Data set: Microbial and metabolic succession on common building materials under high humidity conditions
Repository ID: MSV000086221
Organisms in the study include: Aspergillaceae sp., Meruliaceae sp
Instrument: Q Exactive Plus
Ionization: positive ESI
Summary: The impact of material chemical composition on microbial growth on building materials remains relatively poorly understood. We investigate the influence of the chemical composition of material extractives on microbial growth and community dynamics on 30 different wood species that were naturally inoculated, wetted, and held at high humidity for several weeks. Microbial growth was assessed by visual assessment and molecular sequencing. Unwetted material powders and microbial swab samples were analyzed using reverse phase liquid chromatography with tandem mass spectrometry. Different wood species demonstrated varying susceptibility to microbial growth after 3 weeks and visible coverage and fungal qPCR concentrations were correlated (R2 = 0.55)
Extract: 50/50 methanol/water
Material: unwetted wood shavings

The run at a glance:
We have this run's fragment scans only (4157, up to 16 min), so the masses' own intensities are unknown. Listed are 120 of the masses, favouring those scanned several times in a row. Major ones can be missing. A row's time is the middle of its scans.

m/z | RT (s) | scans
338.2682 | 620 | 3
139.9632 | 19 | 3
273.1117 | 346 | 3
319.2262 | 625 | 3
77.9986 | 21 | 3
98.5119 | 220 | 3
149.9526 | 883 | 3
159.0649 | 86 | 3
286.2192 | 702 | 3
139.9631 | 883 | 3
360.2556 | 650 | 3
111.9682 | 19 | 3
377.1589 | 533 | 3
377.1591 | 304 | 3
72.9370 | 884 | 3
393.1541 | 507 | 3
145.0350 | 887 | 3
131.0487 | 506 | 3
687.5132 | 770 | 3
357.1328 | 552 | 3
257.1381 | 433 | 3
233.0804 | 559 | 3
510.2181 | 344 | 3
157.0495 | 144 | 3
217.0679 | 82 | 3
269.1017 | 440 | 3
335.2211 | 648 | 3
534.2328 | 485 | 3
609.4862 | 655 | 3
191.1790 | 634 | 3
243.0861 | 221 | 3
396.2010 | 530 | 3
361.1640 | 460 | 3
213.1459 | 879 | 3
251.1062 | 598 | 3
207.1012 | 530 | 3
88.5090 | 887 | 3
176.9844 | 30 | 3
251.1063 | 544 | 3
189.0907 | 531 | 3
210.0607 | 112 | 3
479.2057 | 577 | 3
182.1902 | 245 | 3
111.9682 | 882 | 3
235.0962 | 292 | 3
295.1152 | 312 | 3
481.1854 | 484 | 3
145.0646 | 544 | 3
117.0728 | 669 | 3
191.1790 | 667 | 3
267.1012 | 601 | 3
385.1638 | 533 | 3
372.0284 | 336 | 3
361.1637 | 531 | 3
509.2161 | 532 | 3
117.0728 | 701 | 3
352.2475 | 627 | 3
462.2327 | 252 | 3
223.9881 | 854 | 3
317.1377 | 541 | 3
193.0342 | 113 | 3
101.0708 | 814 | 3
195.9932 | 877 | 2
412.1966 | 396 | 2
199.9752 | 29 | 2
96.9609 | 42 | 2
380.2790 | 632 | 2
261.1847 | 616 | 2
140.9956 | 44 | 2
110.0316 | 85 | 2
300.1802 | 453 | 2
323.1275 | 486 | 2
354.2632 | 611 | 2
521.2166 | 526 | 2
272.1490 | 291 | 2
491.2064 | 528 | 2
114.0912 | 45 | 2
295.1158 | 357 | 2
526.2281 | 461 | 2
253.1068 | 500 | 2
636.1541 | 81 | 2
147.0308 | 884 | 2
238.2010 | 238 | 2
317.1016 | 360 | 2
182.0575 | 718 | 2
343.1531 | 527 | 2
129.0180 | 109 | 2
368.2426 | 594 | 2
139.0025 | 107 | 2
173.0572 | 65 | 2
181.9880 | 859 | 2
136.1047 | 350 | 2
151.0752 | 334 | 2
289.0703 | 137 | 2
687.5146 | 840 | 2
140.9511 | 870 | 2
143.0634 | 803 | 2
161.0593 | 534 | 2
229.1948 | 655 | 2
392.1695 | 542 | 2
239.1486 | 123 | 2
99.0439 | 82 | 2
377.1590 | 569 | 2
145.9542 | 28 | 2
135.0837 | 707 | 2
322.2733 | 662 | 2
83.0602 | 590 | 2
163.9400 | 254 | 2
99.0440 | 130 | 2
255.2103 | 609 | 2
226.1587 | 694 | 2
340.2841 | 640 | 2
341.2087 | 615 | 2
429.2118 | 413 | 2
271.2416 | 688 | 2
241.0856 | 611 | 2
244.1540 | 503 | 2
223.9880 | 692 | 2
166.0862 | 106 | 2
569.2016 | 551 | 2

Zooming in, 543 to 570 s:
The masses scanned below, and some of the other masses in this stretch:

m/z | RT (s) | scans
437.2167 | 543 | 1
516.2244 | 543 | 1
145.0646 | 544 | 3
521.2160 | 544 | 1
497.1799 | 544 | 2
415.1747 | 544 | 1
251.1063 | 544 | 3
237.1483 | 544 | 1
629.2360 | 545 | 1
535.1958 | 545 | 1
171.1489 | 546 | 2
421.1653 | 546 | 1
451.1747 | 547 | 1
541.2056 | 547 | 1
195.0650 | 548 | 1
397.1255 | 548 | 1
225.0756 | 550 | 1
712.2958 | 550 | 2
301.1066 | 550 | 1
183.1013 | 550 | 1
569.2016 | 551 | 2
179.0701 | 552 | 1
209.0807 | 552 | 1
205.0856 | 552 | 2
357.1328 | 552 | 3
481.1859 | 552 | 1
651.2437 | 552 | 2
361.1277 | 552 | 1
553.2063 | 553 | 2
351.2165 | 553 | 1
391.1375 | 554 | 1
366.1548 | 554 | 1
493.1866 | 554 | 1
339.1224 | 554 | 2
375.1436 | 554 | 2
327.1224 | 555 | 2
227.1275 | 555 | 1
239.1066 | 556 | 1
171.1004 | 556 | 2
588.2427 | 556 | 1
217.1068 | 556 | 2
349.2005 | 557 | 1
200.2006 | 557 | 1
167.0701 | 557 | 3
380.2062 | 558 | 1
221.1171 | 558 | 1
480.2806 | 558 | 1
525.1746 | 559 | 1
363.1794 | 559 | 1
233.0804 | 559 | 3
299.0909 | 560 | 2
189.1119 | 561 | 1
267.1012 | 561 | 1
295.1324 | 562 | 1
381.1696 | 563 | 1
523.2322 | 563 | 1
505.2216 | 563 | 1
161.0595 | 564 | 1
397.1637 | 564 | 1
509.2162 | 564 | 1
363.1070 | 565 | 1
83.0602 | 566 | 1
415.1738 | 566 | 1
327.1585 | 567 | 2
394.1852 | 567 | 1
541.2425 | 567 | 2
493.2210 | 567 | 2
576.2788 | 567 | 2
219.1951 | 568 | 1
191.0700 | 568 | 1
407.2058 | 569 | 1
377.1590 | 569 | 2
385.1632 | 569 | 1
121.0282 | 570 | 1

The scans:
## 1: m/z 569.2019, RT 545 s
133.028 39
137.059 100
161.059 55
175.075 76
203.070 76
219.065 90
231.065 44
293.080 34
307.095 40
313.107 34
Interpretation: Tentative formulas, best first: C30H33O11+, score 0.54. If right, neutral C30H32O11, [M+H]+. Assuming C30H33O11+: fragments: 313.107 C18H17O5+, 307.095 C19H15O4+, 293.080 C18H13O4+, 231.065 C13H11O4+, 219.065 C12H11O4+, 203.070 C12H11O3+, 175.075 C11H11O2+, 161.059 C10H9O2+, 137.059 C8H9O2+, 133.028 C8H5O2+.

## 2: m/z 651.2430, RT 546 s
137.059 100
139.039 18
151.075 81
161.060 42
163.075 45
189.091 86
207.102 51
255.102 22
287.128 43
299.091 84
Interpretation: Tentative formulas, best first: C35H39O12+, score 0.70. If right, neutral C35H38O12, [M+H]+. Assuming C35H39O12+: assigned ions: 299.091 C17H15O5+, 287.128 C17H19O4+, 255.102 C16H15O3+, 207.102 C12H15O3+, 189.091 C12H13O2+, 163.075 C10H11O2+, 161.060 C10H9O2+, 151.075 C9H11O2+, 139.039 C7H7O3+, 137.059 C8H9O2+.

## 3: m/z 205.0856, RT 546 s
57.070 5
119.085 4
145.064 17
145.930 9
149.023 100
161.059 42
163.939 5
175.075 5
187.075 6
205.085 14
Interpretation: Composition C12H13O3+; not identified further.
Peak assignments: 57.070 = C4H9+; 119.085 = C9H11+ (loss of C3H2O3); 145.064 = C10H9O+ (loss of C2H4O2); 149.023 = C8H5O3+ (loss of C4H8); 161.059 = C10H9O2+ (loss of C2H4O); 175.075 = C11H11O2+ (loss of CH2O); 187.075 = C12H11O2+ (loss of H2O); 205.085 = precursor

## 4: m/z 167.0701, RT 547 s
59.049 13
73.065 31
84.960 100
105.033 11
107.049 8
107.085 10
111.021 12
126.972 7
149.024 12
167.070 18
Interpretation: Ion C9H11O3+, likely [M+H]+ of C9H10O3; structure open. Much of the strong signal is not assigned to this ion.

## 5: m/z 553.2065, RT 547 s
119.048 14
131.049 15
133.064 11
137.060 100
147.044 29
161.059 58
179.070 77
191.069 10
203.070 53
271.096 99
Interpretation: Composition C30H33O10+; not identified further.
Peak assignments: 119.048 = C8H7O+; 131.049 = C9H7O+; 133.064 = C9H9O+; 137.060 = C8H9O2+; 147.044 = C9H7O2+; 161.059 = C10H9O2+; 179.070 = C10H11O3+; 191.069 = C11H11O3+; 203.070 = C12H11O3+; 271.096 = C16H15O4+

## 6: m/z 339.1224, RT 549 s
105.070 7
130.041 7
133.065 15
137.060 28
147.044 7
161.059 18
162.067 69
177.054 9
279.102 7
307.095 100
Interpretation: Composition C20H19O5+; not identified further.
Peak assignments: 105.070 = C8H9+; 133.065 = C9H9O+; 137.060 = C8H9O2+; 147.044 = C9H7O2+; 161.059 = C10H9O2+; 162.067 = C10H10O2+•; 177.054 = C10H9O3+; 307.095 = C19H15O4+ (loss of CH4O)

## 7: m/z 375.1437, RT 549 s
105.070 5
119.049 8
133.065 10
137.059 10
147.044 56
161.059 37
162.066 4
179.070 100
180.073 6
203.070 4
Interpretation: Ion C20H23O7+, likely [M+H]+ of C20H22O7; structure open.
Peak assignments: 105.070 = C8H9+; 119.049 = C8H7O+; 133.065 = C9H9O+; 137.059 = C8H9O2+; 147.044 = C9H7O2+; 161.059 = C10H9O2+; 179.070 = C10H11O3+
Structure candidates for C20H22O7 [M+H]+, most likely first: Erythro-Guaiacylglycerol-beta-coniferyl aldehyde ether, COc1cc(C(O)C(CO)Oc2ccc(C=CC=O)cc2OC)ccc1O: 21%; COc1cc(C(O)C(O)COc2ccc(C=CC=O)cc2OC)ccc1O: 12%; other: 67%

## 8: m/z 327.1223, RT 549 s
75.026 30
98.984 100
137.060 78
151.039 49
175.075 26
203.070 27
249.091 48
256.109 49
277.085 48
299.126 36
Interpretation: Ion C19H19O5+, likely [M+H]+ of C19H18O5; structure open.
Peak assignments: 137.060 = C8H9O2+; 151.039 = C8H7O3+; 175.075 = C11H11O2+; 203.070 = C12H11O3+; 249.091 = C17H13O2+ (loss of C2H6O3); 256.109 = C16H16O3+•; 277.085 = C18H13O3+; 299.126 = C18H19O4+ (loss of CO)

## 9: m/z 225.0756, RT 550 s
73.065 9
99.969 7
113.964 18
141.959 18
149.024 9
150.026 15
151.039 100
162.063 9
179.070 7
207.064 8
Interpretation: Ion C11H13O5+, likely [M+H]+ of C11H12O5; structure open.
Peak assignments: 73.065 = C4H9O+; 149.024 = C8H5O3+ (loss of C3H8O2); 151.039 = C8H7O3+ (loss of C3H6O2); 179.070 = C10H11O3+ (loss of CH2O2); 207.064 = C11H11O4+ (loss of H2O)
Structure candidates for C11H12O5 [M+H]+, most likely first: methyl 3-(2-hydroxy-5-methoxyphenyl)-3-oxopropanoate, COC(=O)CC(=O)c1cc(OC)ccc1O: 7%; methyl 3-(2-hydroxy-4-methoxyphenyl)-3-oxopropanoate, COC(=O)CC(=O)c1ccc(OC)cc1O: 5%; other: 88%

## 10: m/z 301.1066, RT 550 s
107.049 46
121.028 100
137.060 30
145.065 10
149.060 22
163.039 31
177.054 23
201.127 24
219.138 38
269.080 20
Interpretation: Ion C17H17O5+, likely [M+H]+ of C17H16O5; structure open.
Peak assignments: 107.049 = C7H7O+; 121.028 = C7H5O2+; 137.060 = C8H9O2+; 145.065 = C10H9O+; 149.060 = C9H9O2+; 163.039 = C9H7O3+; 177.054 = C10H9O3+; 201.127 = C14H17O+ (loss of C3O4); 269.080 = C16H13O4+ (loss of CH4O)
Structure candidates for C17H16O5 [M+H]+, most likely first: 8-Hydroxy-3,9-dimethoxypterocarpan, COc1ccc2c(c1)OCC1c3cc(O)c(OC)cc3OC21: 20%; Sophoracarpan A, COc1ccc2c(c1)OC1c3ccc(O)cc3OC(OC)C21: 3%; other: 77%

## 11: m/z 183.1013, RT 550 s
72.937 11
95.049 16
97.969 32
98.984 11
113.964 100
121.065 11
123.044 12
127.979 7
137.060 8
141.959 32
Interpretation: Ion formula probably C10H15O3+. Much of the strong signal is not assigned to this ion.

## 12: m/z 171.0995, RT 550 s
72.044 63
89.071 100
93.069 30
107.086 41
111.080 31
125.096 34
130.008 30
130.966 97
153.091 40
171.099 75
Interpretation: Fragments with one fitting formula: 125.096 C8H13O+, 111.080 C7H11O+, 93.069 C7H9+.

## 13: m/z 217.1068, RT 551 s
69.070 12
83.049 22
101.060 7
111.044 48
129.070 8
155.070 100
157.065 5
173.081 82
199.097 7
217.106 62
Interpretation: Composition C10H17O5+; not identified further.
Peak assignments: 69.070 = C5H9+; 83.049 = C5H7O+; 101.060 = C5H9O2+; 111.044 = C6H7O2+; 155.070 = C8H11O3+ (loss of C2H6O2); 173.081 = C8H13O4+ (loss of C2H4O); 199.097 = C10H15O4+ (loss of H2O); 217.106 = precursor

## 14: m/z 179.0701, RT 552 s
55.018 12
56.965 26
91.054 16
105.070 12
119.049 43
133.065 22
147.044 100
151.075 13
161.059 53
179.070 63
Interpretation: Tentative: Coniferyl aldehyde (C10H10O3, [M+H]+), c1c(C=CC=O)ccc(O)c1OC, or a close isomer. Compound class: Benzenoids > Phenols.
Peak assignments: 55.018 = C3H3O+; 91.054 = C7H7+ (loss of C3H4O3); 105.070 = C8H9+ (loss of C2H2O3); 119.049 = C8H7O+ (loss of C2H4O2); 133.065 = C9H9O+ (loss of CH2O2); 147.044 = C9H7O2+ (loss of CH4O); 151.075 = C9H11O2+ (loss of CO); 161.059 = C10H9O2+ (loss of H2O); 179.070 = precursor

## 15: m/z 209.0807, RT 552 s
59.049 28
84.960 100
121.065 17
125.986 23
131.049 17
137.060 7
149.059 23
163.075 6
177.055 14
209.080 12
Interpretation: Composition C11H13O4+; not identified further.

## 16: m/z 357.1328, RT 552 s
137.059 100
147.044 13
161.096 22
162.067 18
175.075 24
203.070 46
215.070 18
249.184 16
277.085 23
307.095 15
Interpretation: Composition C20H21O6+; not identified further.
Peak assignments: 137.059 = C8H9O2+; 147.044 = C9H7O2+; 161.096 = C11H13O+; 162.067 = C10H10O2+•; 175.075 = C11H11O2+; 203.070 = C12H11O3+; 215.070 = C13H11O3+; 277.085 = C18H13O3+; 307.095 = C19H15O4+

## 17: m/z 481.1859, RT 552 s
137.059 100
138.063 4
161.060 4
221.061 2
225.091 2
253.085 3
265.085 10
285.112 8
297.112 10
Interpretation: Ion formula probably C27H29O8+.
Peak assignments: 137.059 = C8H9O2+; 265.085 = C17H13O3+; 285.112 = C17H17O4+; 297.112 = C18H17O4+

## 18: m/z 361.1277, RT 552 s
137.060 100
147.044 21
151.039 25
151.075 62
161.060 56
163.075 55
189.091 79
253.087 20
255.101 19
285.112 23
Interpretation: Composition C19H21O7+; not identified further.
Peak assignments: 137.060 = C8H9O2+; 147.044 = C9H7O2+; 151.039 = C8H7O3+; 151.075 = C9H11O2+; 161.060 = C10H9O2+; 163.075 = C10H11O2+; 189.091 = C12H13O2+; 255.101 = C16H15O3+; 285.112 = C17H17O4+ (loss of C2H4O3)

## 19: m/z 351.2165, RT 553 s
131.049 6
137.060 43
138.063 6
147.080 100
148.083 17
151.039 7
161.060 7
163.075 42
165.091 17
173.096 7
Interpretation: Ion C20H31O5+, likely [M+H]+ of C20H30O5; structure open.
Peak assignments: 131.049 = C9H7O+; 137.060 = C8H9O2+; 147.080 = C10H11O+; 151.039 = C8H7O3+; 161.060 = C10H9O2+; 163.075 = C10H11O2+; 165.091 = C10H13O2+; 173.096 = C12H13O+

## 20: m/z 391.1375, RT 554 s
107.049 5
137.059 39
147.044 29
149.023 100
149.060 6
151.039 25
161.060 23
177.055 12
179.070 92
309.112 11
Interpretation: Ion C20H23O8+, likely [M+H]+ of C20H22O8; structure open.
Peak assignments: 107.049 = C7H7O+; 137.059 = C8H9O2+; 147.044 = C9H7O2+; 149.023 = C8H5O3+; 149.060 = C9H9O2+; 151.039 = C8H7O3+; 161.060 = C10H9O2+; 177.055 = C10H9O3+; 179.070 = C10H11O3+; 309.112 = C19H17O4+

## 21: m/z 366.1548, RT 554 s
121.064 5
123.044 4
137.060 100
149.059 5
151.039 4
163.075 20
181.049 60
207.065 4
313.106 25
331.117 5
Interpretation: Ion C18H24NO7+, likely [M+NH4]+ of C18H20O7; structure open.
Peak assignments: 121.064 = C8H9O+; 137.060 = C8H9O2+; 149.059 = C9H9O2+; 151.039 = C8H7O3+; 163.075 = C10H11O2+; 181.049 = C9H9O4+; 313.106 = C18H17O5+ (loss of 2 H2O + NH3); 331.117 = C18H19O6+ (loss of H2O + NH3)
Structure candidates for C18H20O7 [M+NH4]+, most likely first: COc1cc(CC(CO)c2cc(C(=O)O)cc(OC)c2O)ccc1O: 18%; other: 82%

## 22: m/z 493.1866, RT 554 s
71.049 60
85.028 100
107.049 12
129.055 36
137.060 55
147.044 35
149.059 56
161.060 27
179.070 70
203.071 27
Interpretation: Fragments with one fitting formula: 137.060 C8H9O2+, 129.055 C6H9O3+, 107.049 C7H7O+, 85.028 C4H5O2+, 71.049 C4H7O+. Tentative formulas, best first: C28H29O8+, score 0.13.

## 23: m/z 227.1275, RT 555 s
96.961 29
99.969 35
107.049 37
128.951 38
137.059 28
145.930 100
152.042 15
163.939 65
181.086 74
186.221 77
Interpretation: Likely inorganic or metal-containing ion.

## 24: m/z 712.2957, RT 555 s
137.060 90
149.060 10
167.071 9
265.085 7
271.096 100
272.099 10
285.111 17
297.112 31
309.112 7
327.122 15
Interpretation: Ion C37H46NO13+, likely [M+NH4]+ of C37H42O13; structure open.
Peak assignments: 137.060 = C8H9O2+; 149.060 = C9H9O2+; 167.071 = C9H11O3+; 265.085 = C17H13O3+; 271.096 = C16H15O4+; 285.111 = C17H17O4+; 297.112 = C18H17O4+; 309.112 = C19H17O4+; 327.122 = C19H19O5+

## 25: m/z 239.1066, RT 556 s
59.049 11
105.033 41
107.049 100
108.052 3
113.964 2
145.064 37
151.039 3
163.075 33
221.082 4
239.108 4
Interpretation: Composition C16H15O2+; not identified further.
Peak assignments: 59.049 = C3H7O+; 105.033 = C7H5O+; 107.049 = C7H7O+; 145.064 = C10H9O+ (loss of C6H6O); 163.075 = C10H11O2+ (loss of C6H4); 239.108 = precursor

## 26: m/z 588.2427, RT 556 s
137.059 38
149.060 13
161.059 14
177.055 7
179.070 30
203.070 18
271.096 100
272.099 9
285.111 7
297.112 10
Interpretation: Ion C30H38NO11+, likely [M+NH4]+ of C30H34O11; structure open.
Peak assignments: 137.059 = C8H9O2+; 149.060 = C9H9O2+; 161.059 = C10H9O2+; 177.055 = C10H9O3+; 179.070 = C10H11O3+; 203.070 = C12H11O3+; 271.096 = C16H15O4+; 285.111 = C17H17O4+; 297.112 = C18H17O4+

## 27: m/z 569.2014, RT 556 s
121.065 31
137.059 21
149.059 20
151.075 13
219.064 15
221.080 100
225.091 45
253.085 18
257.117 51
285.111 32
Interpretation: Tentative formulas, best first: C30H33O11+, score 0.83. Assuming C30H33O11+: fragment formulas: 285.111 C17H17O4+, 257.117 C16H17O3+, 253.085 C16H13O3+, 225.091 C15H13O2+, 221.080 C12H13O4+, 219.064 C12H11O4+, 151.075 C9H11O2+, 149.059 C9H9O2+, 137.059 C8H9O2+, 121.065 C8H9O+.

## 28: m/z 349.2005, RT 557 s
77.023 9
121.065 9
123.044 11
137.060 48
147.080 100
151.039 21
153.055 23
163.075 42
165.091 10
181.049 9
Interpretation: Composition C20H29O5+; not identified further.
Peak assignments: 77.023 = C2H5O3+; 121.065 = C8H9O+; 123.044 = C7H7O2+; 137.060 = C8H9O2+; 147.080 = C10H11O+; 151.039 = C8H7O3+; 153.055 = C8H9O3+; 163.075 = C10H11O2+; 165.091 = C10H13O2+; 181.049 = C9H9O4+

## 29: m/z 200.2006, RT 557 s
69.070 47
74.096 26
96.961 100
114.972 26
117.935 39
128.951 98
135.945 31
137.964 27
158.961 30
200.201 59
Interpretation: Ion formula probably C12H26NO+. This scan alone may not settle the call. Much of the strong signal is not assigned to this ion.

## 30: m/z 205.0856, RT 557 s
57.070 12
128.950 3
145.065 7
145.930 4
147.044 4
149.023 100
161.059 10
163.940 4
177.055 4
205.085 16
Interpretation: Composition C12H13O3+; not identified further.
Peak assignments: 57.070 = C4H9+; 145.065 = C10H9O+ (loss of C2H4O2); 149.023 = C8H5O3+ (loss of C4H8); 161.059 = C10H9O2+ (loss of C2H4O); 205.085 = precursor

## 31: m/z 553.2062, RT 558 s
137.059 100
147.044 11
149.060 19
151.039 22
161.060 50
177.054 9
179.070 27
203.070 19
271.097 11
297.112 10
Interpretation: Elutes with scan 26, and the two masses fit one molecule, C30H34O11, as [M+NH4]+ there and [M+H-H2O]+ here. So this ion is probably C30H33O10+.
Peak assignments: 137.059 = C8H9O2+; 147.044 = C9H7O2+; 149.060 = C9H9O2+; 151.039 = C8H7O3+; 161.060 = C10H9O2+; 177.054 = C10H9O3+; 179.070 = C10H11O3+; 203.070 = C12H11O3+; 271.097 = C16H15O4+; 297.112 = C18H17O4+

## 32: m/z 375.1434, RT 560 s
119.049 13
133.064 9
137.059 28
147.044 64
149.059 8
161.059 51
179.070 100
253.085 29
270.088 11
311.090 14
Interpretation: Ion formula probably C20H23O7+.
Peak assignments: 119.049 = C8H7O+; 133.064 = C9H9O+; 137.059 = C8H9O2+; 147.044 = C9H7O2+; 149.059 = C9H9O2+; 161.059 = C10H9O2+; 179.070 = C10H11O3+; 253.085 = C16H13O3+; 270.088 = C16H14O4+•; 311.090 = C18H15O5+

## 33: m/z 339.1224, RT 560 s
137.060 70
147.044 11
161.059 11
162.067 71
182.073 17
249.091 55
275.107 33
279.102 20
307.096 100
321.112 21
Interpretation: Composition C20H19O5+; not identified further.
Peak assignments: 137.060 = C8H9O2+; 147.044 = C9H7O2+; 161.059 = C10H9O2+; 162.067 = C10H10O2+•; 182.073 = C13H10O+•; 249.091 = C17H13O2+ (loss of C3H6O3); 275.107 = C19H15O2+ (loss of CH2O2 + H2O); 279.102 = C18H15O3+ (loss of C2H4O2); 307.096 = C19H15O4+ (loss of CH4O); 321.112 = C20H17O4+ (loss of H2O)

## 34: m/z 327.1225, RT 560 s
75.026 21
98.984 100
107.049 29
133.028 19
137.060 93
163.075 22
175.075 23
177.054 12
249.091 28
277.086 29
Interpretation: Composition C19H19O5+; not identified further.
Peak assignments: 107.049 = C7H7O+; 133.028 = C8H5O2+; 137.060 = C8H9O2+; 163.075 = C10H11O2+; 175.075 = C11H11O2+; 177.054 = C10H9O3+; 249.091 = C17H13O2+ (loss of C2H6O3); 277.086 = C18H13O3+

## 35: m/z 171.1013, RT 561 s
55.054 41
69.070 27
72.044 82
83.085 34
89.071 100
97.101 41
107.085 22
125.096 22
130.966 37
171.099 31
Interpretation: Composition C9H15O3+; not identified further. Class: Lactones.
Peak assignments: 55.054 = C4H7+; 69.070 = C5H9+; 83.085 = C6H11+ (loss of C3H4O3); 97.101 = C7H13+ (loss of C2H2O3); 107.085 = C8H11+ (loss of CH2O2 + H2O); 125.096 = C8H13O+ (loss of CH2O2)

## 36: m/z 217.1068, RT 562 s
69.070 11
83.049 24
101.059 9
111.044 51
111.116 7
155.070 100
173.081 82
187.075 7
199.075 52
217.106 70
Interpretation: Composition C10H17O5+; not identified further.
Peak assignments: 69.070 = C5H9+; 83.049 = C5H7O+; 101.059 = C5H9O2+; 111.044 = C6H7O2+; 111.116 = C8H15+; 155.070 = C8H11O3+ (loss of C2H6O2); 173.081 = C8H13O4+ (loss of C2H4O); 217.106 = precursor
Structure candidates, most likely first: Lactone G (AA-DEG), O=C1CCCCC(=O)OCCOCCO1 as [M+H]+: 13%; bis(2-hydroxyethyl) hexanedioate, O=C(CCCCC(=O)OCCO)OCCO as [M+H-H2O]+: 10%; other: 77%

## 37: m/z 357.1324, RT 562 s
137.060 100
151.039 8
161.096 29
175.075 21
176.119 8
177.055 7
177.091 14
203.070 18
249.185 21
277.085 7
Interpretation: Composition C20H21O6+; not identified further.
Peak assignments: 137.060 = C8H9O2+; 151.039 = C8H7O3+; 161.096 = C11H13O+; 175.075 = C11H11O2+; 177.055 = C10H9O3+; 177.091 = C11H13O2+; 203.070 = C12H11O3+; 277.085 = C18H13O3+
Structure candidates, most likely first: Pluviatilol, COc1cc(C2OCC3C(c4ccc5c(c4)OCO5)OCC23)ccc1O as [M+H]+: 8%; 6-hydroxypinoresinol, COc1cc(C2OCC3C2COC3(O)c2ccc(O)c(OC)c2)ccc1O as [M+H-H2O]+: 4%; Balanophonin, COc1cc(C2Oc3c(OC)cc(C=CC=O)cc3C2CO)ccc1O as [M+H]+: 4%; other: 84%

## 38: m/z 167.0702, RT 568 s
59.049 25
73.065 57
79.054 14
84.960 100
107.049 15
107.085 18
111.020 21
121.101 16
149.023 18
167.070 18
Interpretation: Ion C9H11O3+, likely [M+H]+ of C9H10O3; structure open.

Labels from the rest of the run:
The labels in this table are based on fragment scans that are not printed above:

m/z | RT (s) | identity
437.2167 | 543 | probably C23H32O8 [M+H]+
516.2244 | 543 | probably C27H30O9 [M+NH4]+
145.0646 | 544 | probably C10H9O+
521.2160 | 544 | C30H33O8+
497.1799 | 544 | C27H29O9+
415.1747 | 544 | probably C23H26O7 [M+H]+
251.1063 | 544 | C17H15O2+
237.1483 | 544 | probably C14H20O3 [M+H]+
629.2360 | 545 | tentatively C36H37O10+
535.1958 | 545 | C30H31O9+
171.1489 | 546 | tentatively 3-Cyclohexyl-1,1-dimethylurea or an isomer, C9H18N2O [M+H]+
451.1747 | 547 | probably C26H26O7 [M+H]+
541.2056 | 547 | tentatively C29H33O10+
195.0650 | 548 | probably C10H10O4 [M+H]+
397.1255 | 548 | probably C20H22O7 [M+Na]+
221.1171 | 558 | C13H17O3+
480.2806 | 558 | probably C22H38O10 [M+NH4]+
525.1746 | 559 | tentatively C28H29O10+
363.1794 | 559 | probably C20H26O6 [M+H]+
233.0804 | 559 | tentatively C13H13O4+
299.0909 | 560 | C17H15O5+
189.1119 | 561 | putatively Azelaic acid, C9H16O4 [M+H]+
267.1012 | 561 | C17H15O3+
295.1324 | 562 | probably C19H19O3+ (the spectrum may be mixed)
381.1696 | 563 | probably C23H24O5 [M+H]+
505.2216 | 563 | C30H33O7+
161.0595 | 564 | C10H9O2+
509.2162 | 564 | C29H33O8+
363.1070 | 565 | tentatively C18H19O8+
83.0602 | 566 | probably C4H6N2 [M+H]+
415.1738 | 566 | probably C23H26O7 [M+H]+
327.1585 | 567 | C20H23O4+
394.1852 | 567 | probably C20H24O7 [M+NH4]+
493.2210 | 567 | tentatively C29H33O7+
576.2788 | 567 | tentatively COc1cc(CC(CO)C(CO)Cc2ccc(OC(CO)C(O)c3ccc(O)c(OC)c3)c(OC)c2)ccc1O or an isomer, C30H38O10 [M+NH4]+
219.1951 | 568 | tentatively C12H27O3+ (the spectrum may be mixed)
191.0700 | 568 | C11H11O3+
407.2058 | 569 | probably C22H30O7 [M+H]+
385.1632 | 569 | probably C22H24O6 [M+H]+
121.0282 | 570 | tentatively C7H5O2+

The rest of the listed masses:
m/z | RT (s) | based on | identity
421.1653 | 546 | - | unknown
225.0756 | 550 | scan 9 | probably C11H12O5 [M+H]+
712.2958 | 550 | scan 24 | probably C37H42O13 [M+NH4]+
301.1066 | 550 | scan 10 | probably C17H16O5 [M+H]+
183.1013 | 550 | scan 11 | tentatively C10H15O3+ (the spectrum may be mixed)
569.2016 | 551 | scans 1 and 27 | unknown
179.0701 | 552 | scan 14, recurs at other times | tentatively Coniferyl aldehyde or an isomer, C10H10O3 [M+H]+ (perhaps background, or a peak's tail)
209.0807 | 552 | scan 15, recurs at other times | probably C11H13O4+ (perhaps background, or a peak's tail)
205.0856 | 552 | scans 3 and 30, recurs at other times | C12H13O3+ (perhaps background, or a peak's tail)
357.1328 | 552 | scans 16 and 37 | C20H21O6+
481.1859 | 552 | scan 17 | tentatively C27H29O8+
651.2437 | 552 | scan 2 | unknown
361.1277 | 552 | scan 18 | C19H21O7+
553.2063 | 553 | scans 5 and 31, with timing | probably [M+H-H2O]+ of the molecule that gives 588.2427 (C30H34O11)
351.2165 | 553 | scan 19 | probably C20H30O5 [M+H]+
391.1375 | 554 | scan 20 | probably C20H22O8 [M+H]+
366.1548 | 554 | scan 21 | probably C18H20O7 [M+NH4]+
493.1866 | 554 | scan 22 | unknown
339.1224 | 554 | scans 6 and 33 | C20H19O5+
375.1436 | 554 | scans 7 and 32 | probably C20H22O7 [M+H]+
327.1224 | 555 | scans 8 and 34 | probably C19H18O5 [M+H]+
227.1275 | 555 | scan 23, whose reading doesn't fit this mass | unknown
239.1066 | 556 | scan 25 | C16H15O2+
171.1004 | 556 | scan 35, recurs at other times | C9H15O3+ (perhaps background, or a peak's tail)
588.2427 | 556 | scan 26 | probably C30H34O11 [M+NH4]+
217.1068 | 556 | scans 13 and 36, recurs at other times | C10H17O5+ (perhaps background, or a peak's tail)
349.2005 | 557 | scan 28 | C20H29O5+
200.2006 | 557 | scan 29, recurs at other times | tentatively C12H26NO+ (the spectrum may be mixed) (perhaps background, or a peak's tail)
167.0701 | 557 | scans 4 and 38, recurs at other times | probably C9H10O3 [M+H]+ (the spectrum may be mixed) (perhaps background, or a peak's tail)
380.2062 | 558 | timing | probably [M+NH4]+ of the molecule that gives 363.1794 (C20H26O6)
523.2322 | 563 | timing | probably [M+H-2H2O]+ of the molecule that gives 576.2788 (C30H38O10)
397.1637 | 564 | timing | probably [M+H-H2O]+ of the molecule that gives 415.1738 (C23H26O7)
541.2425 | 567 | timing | probably [M+H-H2O]+ of the molecule that gives 576.2788 (C30H38O10)
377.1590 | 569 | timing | probably [M+H]+ of the molecule that gives 394.1852 (C20H24O7)

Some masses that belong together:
- At 556 s, 2 masses probably come from one molecule, C30H34O11: 588.2427 [M+NH4]+ and 553.2063 [M+H-H2O]+.
- At 559 s, 2 masses probably come from one molecule, C20H26O6: 363.1794 [M+H]+ and 380.2062 [M+NH4]+.
- At 566 s, 2 masses probably come from one molecule, C23H26O7: 415.1738 [M+H]+ and 397.1637 [M+H-H2O]+.
- At 567 s, 2 masses probably come from one molecule, C20H24O7: 394.1852 [M+NH4]+ and 377.1590 [M+H]+.
- At 567 s, 3 masses probably come from one molecule, tentatively COc1cc(CC(CO)C(CO)Cc2ccc(OC(CO)C(O)c3ccc(O)c(OC)c3)c(OC)c2)ccc1O or an isomer (C30H38O10): 576.2788 [M+NH4]+, 541.2425 [M+H-H2O]+ and 523.2322 [M+H-2H2O]+.